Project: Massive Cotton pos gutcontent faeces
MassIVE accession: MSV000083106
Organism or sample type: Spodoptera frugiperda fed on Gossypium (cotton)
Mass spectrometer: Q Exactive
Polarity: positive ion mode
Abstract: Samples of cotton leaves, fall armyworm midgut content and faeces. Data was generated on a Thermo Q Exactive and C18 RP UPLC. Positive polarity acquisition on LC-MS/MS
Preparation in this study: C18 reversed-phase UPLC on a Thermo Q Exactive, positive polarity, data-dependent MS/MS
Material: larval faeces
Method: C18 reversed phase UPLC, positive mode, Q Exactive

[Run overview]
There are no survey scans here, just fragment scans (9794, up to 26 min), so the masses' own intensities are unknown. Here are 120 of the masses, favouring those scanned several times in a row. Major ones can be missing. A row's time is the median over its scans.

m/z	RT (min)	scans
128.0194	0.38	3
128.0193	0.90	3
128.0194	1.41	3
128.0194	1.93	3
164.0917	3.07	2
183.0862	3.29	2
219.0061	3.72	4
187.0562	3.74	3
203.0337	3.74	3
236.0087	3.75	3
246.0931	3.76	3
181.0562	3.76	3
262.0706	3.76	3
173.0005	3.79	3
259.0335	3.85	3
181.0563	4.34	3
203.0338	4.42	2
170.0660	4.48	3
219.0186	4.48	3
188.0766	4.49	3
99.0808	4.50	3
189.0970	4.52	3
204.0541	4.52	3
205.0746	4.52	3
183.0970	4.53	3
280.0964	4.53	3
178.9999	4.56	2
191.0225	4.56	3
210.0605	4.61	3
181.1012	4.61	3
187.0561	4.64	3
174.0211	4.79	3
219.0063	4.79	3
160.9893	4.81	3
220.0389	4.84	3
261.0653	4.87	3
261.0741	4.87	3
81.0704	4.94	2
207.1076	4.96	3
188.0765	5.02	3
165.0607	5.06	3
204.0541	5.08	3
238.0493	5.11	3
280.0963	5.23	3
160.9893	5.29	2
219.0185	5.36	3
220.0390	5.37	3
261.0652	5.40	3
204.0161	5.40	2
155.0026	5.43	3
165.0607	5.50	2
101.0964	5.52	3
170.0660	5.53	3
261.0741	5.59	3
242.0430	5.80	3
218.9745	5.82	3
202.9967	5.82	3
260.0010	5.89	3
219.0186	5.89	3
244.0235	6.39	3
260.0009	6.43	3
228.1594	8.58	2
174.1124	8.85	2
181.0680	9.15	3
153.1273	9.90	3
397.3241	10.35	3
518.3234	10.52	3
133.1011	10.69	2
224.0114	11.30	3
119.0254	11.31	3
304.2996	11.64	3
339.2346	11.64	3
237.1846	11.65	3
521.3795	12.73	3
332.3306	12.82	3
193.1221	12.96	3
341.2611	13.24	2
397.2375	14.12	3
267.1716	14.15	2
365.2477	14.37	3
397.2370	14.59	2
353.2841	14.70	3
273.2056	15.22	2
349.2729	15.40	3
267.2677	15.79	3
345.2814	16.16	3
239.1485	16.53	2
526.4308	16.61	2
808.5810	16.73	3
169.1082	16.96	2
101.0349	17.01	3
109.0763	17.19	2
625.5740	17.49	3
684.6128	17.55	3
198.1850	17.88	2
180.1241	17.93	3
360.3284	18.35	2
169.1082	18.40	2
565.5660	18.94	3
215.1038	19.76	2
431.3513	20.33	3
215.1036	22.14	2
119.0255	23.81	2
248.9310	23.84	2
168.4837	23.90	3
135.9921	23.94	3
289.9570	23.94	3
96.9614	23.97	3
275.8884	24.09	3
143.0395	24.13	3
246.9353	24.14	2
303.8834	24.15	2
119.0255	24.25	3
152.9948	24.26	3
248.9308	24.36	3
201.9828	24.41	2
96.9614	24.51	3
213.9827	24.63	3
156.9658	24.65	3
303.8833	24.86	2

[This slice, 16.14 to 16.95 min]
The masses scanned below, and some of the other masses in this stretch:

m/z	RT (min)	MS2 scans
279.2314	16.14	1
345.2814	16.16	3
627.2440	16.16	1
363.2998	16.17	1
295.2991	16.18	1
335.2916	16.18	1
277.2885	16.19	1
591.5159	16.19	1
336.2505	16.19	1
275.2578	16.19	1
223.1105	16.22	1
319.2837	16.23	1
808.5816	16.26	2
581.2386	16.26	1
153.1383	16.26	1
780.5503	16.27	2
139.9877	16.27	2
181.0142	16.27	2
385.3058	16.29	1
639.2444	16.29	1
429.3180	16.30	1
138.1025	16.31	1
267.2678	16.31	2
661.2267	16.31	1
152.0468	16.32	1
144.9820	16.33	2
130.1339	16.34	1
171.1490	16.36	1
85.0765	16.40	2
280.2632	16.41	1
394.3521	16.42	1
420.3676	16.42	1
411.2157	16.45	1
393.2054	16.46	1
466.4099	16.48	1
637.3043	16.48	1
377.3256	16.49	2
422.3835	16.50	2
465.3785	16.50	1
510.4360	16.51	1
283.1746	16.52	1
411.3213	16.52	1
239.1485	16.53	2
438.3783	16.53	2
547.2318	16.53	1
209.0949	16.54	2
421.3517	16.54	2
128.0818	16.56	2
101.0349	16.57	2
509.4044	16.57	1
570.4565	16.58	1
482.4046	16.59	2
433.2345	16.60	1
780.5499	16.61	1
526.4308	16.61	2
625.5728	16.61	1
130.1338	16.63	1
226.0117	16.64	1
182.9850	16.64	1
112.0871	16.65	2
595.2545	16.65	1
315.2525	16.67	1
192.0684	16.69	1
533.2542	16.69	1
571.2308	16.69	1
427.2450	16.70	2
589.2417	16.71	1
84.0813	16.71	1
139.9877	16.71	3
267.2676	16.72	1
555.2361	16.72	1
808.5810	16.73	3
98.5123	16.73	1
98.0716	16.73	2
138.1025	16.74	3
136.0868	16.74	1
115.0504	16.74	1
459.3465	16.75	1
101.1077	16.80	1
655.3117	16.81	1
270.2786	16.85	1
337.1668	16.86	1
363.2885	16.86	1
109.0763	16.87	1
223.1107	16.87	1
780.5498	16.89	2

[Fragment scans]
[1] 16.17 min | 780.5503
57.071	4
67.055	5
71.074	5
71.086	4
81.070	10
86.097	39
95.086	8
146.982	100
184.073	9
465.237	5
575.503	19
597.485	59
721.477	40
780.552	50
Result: Ion C42H80NNaO8P+, likely [M+Na]+ of C42H80NO8P; structure open. Estimated probability 0.98. Class: Glycerophospholipids.
Peaks:
780.552: C42H80NNaO8P+ (precursor)
721.477: C39H71NaO8P+ (loss of C3H9N)
465.237: C23H39NaO6P+
146.982: C2H5NaO4P+
95.086: C7H11+
86.097: C5H12N+
81.070: C6H9+
71.086: C5H11+
67.055: C5H7+
57.071: C4H9+

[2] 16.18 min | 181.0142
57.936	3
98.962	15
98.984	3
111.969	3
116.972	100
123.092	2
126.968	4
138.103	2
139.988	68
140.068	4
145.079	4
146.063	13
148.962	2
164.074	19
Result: Reads as inorganic or metal-containing ion. Estimated probability 0.80.

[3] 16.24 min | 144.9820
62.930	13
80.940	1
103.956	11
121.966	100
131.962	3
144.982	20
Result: Reads as inorganic or metal-containing ion. Estimated probability 0.80.

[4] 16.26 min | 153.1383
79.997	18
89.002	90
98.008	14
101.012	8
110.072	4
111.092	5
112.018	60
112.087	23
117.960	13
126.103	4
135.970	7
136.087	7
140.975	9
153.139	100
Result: Ion formula C9H17N2+; adduct and structure open. This ion alone may not settle the call. Some main peaks are unassigned, so the spectrum may be mixed.

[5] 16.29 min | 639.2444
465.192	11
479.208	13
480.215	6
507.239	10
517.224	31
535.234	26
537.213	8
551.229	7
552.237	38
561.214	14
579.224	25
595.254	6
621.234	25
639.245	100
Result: Ion C35H35N4O8+, likely [M+H]+ of C35H34N4O8; structure open. Estimated probability 0.94.
Peaks:
639.245: C35H35N4O8+ (precursor)
621.234: C35H33N4O7+ (loss of H2O)
595.254: C34H35N4O6+ (loss of CO2)
579.224: C33H31N4O6+ (loss of C2H4O2)
561.214: C33H29N4O5+ (loss of C2H6O3)
551.229: C32H31N4O5+ (loss of C3H4O3)
480.215: C26H30N3O6+

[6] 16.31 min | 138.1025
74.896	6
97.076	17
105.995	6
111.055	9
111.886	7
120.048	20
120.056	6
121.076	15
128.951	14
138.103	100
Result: Ion formula C7H12N3+; adduct and structure open.

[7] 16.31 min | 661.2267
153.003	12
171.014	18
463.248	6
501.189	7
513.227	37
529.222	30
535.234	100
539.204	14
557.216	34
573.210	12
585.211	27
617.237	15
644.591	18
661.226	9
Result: Elutes with scan 5, and together they fit one molecule, C35H34N4O8, as [M+H]+ there and [M+Na]+ here. The ion is then C35H34N4NaO8+.

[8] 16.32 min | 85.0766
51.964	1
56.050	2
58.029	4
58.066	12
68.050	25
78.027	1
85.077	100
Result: Mass differences fit NH3 to 68.050, HCN to 58.066. By mass alone: 68.050 C4H6N+, 58.066 C3H8N+, 56.050 C3H6N+. No confident formula. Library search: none.

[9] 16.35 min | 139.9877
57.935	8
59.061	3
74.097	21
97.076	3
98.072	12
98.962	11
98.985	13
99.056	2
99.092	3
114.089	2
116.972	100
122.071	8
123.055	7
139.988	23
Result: Reads as inorganic or metal-containing ion. A better scan would help confirm this. Estimated probability 0.78.

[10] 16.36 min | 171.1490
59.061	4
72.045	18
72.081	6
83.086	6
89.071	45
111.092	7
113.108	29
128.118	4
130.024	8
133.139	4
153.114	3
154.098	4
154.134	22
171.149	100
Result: Tentatively 3-Cyclohexyl-1,1-dimethylurea, CN(C)C(=O)NC1CCCCC1 (C9H18N2O, [M+H]+). Estimated probability 0.66.
Structure candidates for C9H18N2O [M+H]+, most likely first:
66% 3-Cyclohexyl-1,1-dimethylurea, CN(C)C(=O)NC1CCCCC1
34% something else
Peaks:
171.149: C9H19N2O+ (precursor)
113.108: C6H13N2+ (loss of C3H6O)
111.092: C6H11N2+ (loss of C3H8O)
89.071: C3H9N2O+ (loss of C6H10)
83.086: C6H11+ (loss of C3H8N2O)
72.081: C4H10N+ (loss of C5H9NO)
72.045: C3H6NO+ (loss of C6H13N)
59.061: C2H7N2+

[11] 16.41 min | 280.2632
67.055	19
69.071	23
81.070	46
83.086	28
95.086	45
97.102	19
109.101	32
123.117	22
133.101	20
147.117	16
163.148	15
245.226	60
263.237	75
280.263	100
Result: Probably FA 18:2 amide, C18H33NO, as [M+H]+. Estimated probability 0.77.
Peaks:
280.263: C18H34NO+ (precursor)
263.237: C18H31O+ (loss of NH3)
245.226: C18H29+ (loss of H2O + NH3)
163.148: C12H19+
147.117: C11H15+
133.101: C10H13+
123.117: C9H15+
109.101: C8H13+
97.102: C7H13+
95.086: C7H11+
83.086: C6H11+
81.070: C6H9+
69.071: C5H9+
67.055: C5H7+

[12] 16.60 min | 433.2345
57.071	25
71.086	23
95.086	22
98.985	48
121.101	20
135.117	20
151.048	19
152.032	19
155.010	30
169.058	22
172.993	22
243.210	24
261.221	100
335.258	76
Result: A weak lead: LPA 18:3, C21H37O7P, [M+H]+. Estimated probability 0.57.
Peaks:
261.221: C18H29O+
243.210: C18H27+
155.010: C3H8O5P+
135.117: C10H15+
121.101: C9H13+
98.985: H4O4P+
95.086: C7H11+
71.086: C5H11+
57.071: C4H9+

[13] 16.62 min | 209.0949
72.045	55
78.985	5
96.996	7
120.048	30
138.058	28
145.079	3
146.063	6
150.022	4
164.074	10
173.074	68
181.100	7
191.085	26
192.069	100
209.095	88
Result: Ion formula probably C7H17N2O3S+. The call may need more than this one scan. Estimated probability 0.84.
Peaks:
209.095: C7H17N2O3S+ (precursor)
192.069: C7H14NO3S+ (loss of NH3)
191.085: C7H15N2O2S+ (loss of H2O)
181.100: C6H17N2O2S+ (loss of CO)
173.074: C7H13N2OS+ (loss of 2 H2O)
164.074: C6H14NO2S+ (loss of CH3NO)
146.063: C6H12NOS+ (loss of CH5NO2)
138.058: C4H12NO2S+ (loss of C3H5NO)
120.048: C4H10NOS+ (loss of C3H7NO2)
96.996: CH5O3S+
78.985: CH3O2S+
72.045: C3H6NO+

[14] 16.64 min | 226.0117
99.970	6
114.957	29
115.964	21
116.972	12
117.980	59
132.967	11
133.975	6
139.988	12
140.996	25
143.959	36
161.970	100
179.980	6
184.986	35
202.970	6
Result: Reads as inorganic or metal-containing ion. Estimated probability 0.80.

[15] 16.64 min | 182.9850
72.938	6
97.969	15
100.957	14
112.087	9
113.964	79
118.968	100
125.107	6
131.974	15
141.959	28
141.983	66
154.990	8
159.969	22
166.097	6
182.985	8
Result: Likely iron adduct ion: FeC5H7N2O2+. Estimated probability 0.93.

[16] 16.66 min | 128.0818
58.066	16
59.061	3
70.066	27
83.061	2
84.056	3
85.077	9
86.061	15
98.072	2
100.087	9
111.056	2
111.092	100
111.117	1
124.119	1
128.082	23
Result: Ion formula probably C5H10N3O+.

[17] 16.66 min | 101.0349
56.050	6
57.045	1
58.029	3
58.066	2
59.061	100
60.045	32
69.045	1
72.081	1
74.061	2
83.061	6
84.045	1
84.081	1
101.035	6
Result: No confident formula. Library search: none.

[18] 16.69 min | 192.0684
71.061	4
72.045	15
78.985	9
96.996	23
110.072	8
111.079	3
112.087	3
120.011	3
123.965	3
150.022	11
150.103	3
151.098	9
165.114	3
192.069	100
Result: Mass differences fit C3H6 to 150.022. By mass alone: 112.087 C5H10N3+, 72.045 C3H6NO+. Candidate ion formulas, none certain: C7H14NO3S+, score 0.36. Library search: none.

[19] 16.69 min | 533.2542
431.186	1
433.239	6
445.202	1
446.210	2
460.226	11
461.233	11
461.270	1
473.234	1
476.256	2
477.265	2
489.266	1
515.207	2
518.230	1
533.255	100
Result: Mass differences fit C2H4O2 to 473.234. Candidate ion formulas, none certain: C32H37O7+, score 0.27. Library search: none.

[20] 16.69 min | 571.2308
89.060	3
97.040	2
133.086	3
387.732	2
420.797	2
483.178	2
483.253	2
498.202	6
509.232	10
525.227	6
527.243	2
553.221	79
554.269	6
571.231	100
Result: No confident formula. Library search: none.

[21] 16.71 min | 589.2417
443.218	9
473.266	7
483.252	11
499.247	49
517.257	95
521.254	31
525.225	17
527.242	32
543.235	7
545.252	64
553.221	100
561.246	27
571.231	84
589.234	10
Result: Candidate ion formulas, none certain: C27H42O12P+, score 0.49; C32H38NaO9+, score 0.10. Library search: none.

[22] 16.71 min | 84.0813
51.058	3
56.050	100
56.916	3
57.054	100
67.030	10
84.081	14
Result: Mass differences fit C2H4 to 56.050. By mass alone: 56.050 C3H6N+. No confident formula. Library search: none.

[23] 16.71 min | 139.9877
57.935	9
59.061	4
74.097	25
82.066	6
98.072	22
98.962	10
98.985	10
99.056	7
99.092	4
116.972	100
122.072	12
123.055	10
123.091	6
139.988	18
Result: Likely nickel adduct ion: NiC4H6N2+. Estimated probability 0.60.

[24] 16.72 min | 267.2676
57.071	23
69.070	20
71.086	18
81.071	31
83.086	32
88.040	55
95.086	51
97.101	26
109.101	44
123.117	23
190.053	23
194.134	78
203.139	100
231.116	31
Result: By mass alone: 123.117 C9H15+, 109.101 C8H13+, 97.101 C7H13+, 95.086 C7H11+, 83.086 C6H11+, 81.071 C6H9+, 71.086 C5H11+, 69.070 C5H9+, 57.071 C4H9+. No confident formula. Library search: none.

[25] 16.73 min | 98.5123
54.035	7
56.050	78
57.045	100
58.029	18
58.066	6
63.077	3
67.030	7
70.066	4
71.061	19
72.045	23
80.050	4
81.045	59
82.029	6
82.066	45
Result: No confident formula. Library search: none.

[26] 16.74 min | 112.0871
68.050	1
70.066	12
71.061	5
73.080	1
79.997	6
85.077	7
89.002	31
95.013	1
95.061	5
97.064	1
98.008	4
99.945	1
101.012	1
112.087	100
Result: Ion C5H10N3+, likely [M+H]+ of C5H9N3; structure open.

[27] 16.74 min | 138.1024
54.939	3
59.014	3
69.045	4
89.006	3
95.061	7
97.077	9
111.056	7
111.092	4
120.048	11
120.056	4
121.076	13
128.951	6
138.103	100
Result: Ion formula C7H12N3+; adduct and structure open. A better scan would help confirm this. Estimated probability 0.98.
Peaks:
138.103: C7H12N3+ (precursor)
121.076: C7H9N2+ (loss of NH3)
111.092: C6H11N2+ (loss of HCN)
97.077: C5H9N2+ (loss of C2H3N)
95.061: C5H7N2+ (loss of C2H5N)
69.045: C3H5N2+ (loss of C4H7N)

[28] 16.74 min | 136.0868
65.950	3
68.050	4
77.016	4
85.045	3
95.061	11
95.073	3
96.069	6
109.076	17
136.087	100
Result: Ion formula C7H10N3+; adduct and structure open. Estimated probability 1.00.
Peaks:
136.087: C7H10N3+ (precursor)
109.076: C6H9N2+ (loss of HCN)
95.061: C5H7N2+ (loss of C2H3N)
68.050: C4H6N+ (loss of C3H4N2)

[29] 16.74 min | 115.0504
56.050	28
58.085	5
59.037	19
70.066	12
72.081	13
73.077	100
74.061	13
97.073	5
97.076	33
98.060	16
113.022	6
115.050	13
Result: Ion formula probably C4H7N2O2+. The call may need more than this one scan. Some main peaks are unassigned, so the spectrum may be mixed.

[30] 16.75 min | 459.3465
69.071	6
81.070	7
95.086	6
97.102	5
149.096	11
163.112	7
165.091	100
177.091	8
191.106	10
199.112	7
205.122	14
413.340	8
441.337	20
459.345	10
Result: Ion formula C29H47O4+; adduct and structure open. Estimated probability 1.00. Class: Prenol lipids.
Peaks:
459.345: C29H47O4+ (precursor)
441.337: C29H45O3+ (loss of H2O)
205.122: C13H17O2+
199.112: C14H15O+
191.106: C12H15O2+
177.091: C11H13O2+
165.091: C10H13O2+
163.112: C11H15O+
149.096: C10H13O+
97.102: C7H13+
95.086: C7H11+
81.070: C6H9+
69.071: C5H9+

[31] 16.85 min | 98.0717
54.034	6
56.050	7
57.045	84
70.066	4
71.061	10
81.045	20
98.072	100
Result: Ion formula C4H8N3+; adduct and structure open. Estimated probability 0.99.
Peaks:
98.072: C4H8N3+ (precursor)
81.045: C4H5N2+ (loss of NH3)
71.061: C3H7N2+ (loss of HCN)
57.045: C2H5N2+ (loss of C2H3N)
56.050: C3H6N+ (loss of CH2N2)
54.034: C3H4N+ (loss of CH4N2)

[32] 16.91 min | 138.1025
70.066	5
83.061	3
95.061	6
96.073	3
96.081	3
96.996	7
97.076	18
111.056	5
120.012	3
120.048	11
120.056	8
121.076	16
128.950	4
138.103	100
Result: Ion formula C7H12N3+; adduct and structure open. Estimated probability 1.00.
Peaks:
138.103: C7H12N3+ (precursor)
121.076: C7H9N2+ (loss of NH3)
97.076: C5H9N2+ (loss of C2H3N)
96.081: C6H10N+ (loss of CH2N2)
95.061: C5H7N2+ (loss of C2H5N)
83.061: C4H7N2+ (loss of C3H5N)
70.066: C4H8N+ (loss of C3H4N2)

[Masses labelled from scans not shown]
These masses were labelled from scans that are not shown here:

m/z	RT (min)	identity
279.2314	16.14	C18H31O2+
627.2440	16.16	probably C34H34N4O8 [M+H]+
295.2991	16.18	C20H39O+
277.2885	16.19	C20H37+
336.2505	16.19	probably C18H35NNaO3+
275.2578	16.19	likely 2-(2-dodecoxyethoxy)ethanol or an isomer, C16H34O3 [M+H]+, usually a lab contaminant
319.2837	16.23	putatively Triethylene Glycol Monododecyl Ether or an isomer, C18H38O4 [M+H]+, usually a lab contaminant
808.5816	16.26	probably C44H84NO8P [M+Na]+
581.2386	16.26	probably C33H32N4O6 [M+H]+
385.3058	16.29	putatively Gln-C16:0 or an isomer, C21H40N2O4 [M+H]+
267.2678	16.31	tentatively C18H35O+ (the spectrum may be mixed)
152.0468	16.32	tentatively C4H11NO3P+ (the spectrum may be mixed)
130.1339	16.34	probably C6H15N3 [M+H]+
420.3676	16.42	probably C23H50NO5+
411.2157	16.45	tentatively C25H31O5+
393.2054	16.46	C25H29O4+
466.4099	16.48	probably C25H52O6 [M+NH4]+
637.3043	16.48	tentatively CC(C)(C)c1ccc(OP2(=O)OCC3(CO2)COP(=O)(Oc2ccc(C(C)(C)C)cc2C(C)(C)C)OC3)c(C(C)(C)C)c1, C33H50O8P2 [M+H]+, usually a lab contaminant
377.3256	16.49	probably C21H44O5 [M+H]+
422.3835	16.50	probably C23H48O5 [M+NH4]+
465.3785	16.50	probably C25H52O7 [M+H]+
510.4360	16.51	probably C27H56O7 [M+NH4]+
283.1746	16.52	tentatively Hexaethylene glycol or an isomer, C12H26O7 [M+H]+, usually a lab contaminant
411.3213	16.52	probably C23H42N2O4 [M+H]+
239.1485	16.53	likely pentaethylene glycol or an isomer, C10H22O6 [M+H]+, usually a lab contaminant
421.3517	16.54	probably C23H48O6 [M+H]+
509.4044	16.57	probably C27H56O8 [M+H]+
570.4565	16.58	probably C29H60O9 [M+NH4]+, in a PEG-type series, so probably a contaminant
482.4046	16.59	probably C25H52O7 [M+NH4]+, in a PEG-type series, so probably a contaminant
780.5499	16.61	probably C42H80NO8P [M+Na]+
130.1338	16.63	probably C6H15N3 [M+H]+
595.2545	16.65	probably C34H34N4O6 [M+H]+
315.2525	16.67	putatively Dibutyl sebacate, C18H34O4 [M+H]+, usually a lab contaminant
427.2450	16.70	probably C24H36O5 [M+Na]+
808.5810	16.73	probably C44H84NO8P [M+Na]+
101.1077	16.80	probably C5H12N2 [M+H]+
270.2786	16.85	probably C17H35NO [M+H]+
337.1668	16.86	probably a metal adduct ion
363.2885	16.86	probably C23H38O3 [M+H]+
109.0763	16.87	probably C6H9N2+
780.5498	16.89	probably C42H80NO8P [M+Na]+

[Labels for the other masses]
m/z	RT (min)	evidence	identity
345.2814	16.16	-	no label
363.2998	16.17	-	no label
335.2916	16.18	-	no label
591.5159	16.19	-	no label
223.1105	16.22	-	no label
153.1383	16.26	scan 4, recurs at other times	probably C9H17N2+ (the spectrum may be mixed) (perhaps background, or a peak's tail)
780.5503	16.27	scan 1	probably C42H80NO8P [M+Na]+
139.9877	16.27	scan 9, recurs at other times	probably an inorganic or metal-containing ion (perhaps background, or a peak's tail)
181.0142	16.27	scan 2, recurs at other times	probably an inorganic or metal-containing ion (perhaps background, or a peak's tail)
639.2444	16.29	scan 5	probably C35H34N4O8 [M+H]+
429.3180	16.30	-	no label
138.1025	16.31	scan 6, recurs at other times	probably C7H12N3+ (perhaps background, or a peak's tail)
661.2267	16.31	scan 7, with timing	probably [M+Na]+ of the molecule that gives 639.2444 (C35H34N4O8)
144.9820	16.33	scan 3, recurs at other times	probably an inorganic or metal-containing ion (perhaps background, or a peak's tail)
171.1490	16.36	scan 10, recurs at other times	tentatively 3-Cyclohexyl-1,1-dimethylurea, C9H18N2O [M+H]+ (perhaps background, or a peak's tail)
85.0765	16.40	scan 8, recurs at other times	no label (perhaps background, or a peak's tail)
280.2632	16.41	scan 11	likely FA 18:2 amide, C18H33NO [M+H]+
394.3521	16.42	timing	probably [M+NH4]+ of the molecule that gives 377.3256 (C21H44O5)
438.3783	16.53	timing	probably [M+NH4]+ of the molecule that gives 421.3517 (C23H48O6)
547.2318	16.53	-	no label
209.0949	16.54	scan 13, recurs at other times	tentatively C7H17N2O3S+ (perhaps background, or a peak's tail)
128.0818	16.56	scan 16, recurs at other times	tentatively C5H10N3O+ (perhaps background, or a peak's tail)
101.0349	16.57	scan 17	no label
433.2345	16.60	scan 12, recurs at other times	tentatively LPA 18:3, C21H37O7P [M+H]+ (perhaps background, or a peak's tail)
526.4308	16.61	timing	probably [M+NH4]+ of the molecule that gives 509.4044 (C27H56O8)
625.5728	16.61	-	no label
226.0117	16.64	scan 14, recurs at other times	probably an inorganic or metal-containing ion (perhaps background, or a peak's tail)
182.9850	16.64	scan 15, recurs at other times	probably an iron adduct ion (perhaps background, or a peak's tail)
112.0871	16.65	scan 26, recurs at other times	probably C5H9N3 [M+H]+ (perhaps background, or a peak's tail)
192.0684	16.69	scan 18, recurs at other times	no label (perhaps background, or a peak's tail)
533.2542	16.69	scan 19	no label
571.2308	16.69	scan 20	no label
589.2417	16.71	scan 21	no label
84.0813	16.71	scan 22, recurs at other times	no label (perhaps background, or a peak's tail)
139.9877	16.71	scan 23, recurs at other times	probably a nickel adduct ion (perhaps background, or a peak's tail)
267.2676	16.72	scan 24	no label
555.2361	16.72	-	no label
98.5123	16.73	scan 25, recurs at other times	no label (perhaps background, or a peak's tail)
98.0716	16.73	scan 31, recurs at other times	C4H8N3+ (perhaps background, or a peak's tail)
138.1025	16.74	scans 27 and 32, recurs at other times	probably C7H12N3+ (perhaps background, or a peak's tail)
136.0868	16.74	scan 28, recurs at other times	C7H10N3+ (perhaps background, or a peak's tail)
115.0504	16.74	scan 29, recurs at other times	tentatively C4H7N2O2+ (the spectrum may be mixed) (perhaps background, or a peak's tail)
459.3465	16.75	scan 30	C29H47O4+
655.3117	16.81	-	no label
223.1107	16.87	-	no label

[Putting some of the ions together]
- At 16.29 min, 2 masses probably come from one molecule, C35H34N4O8: 639.2444 [M+H]+ and 661.2267 [M+Na]+.
- At 16.49 min, 2 masses probably come from one molecule, C21H44O5: 377.3256 [M+H]+ and 394.3521 [M+NH4]+.
- At 16.54 min, 2 masses probably come from one molecule, C23H48O6: 421.3517 [M+H]+ and 438.3783 [M+NH4]+.
- At 16.57 min, 2 masses probably come from one molecule, C27H56O8: 509.4044 [M+H]+ and 526.4308 [M+NH4]+.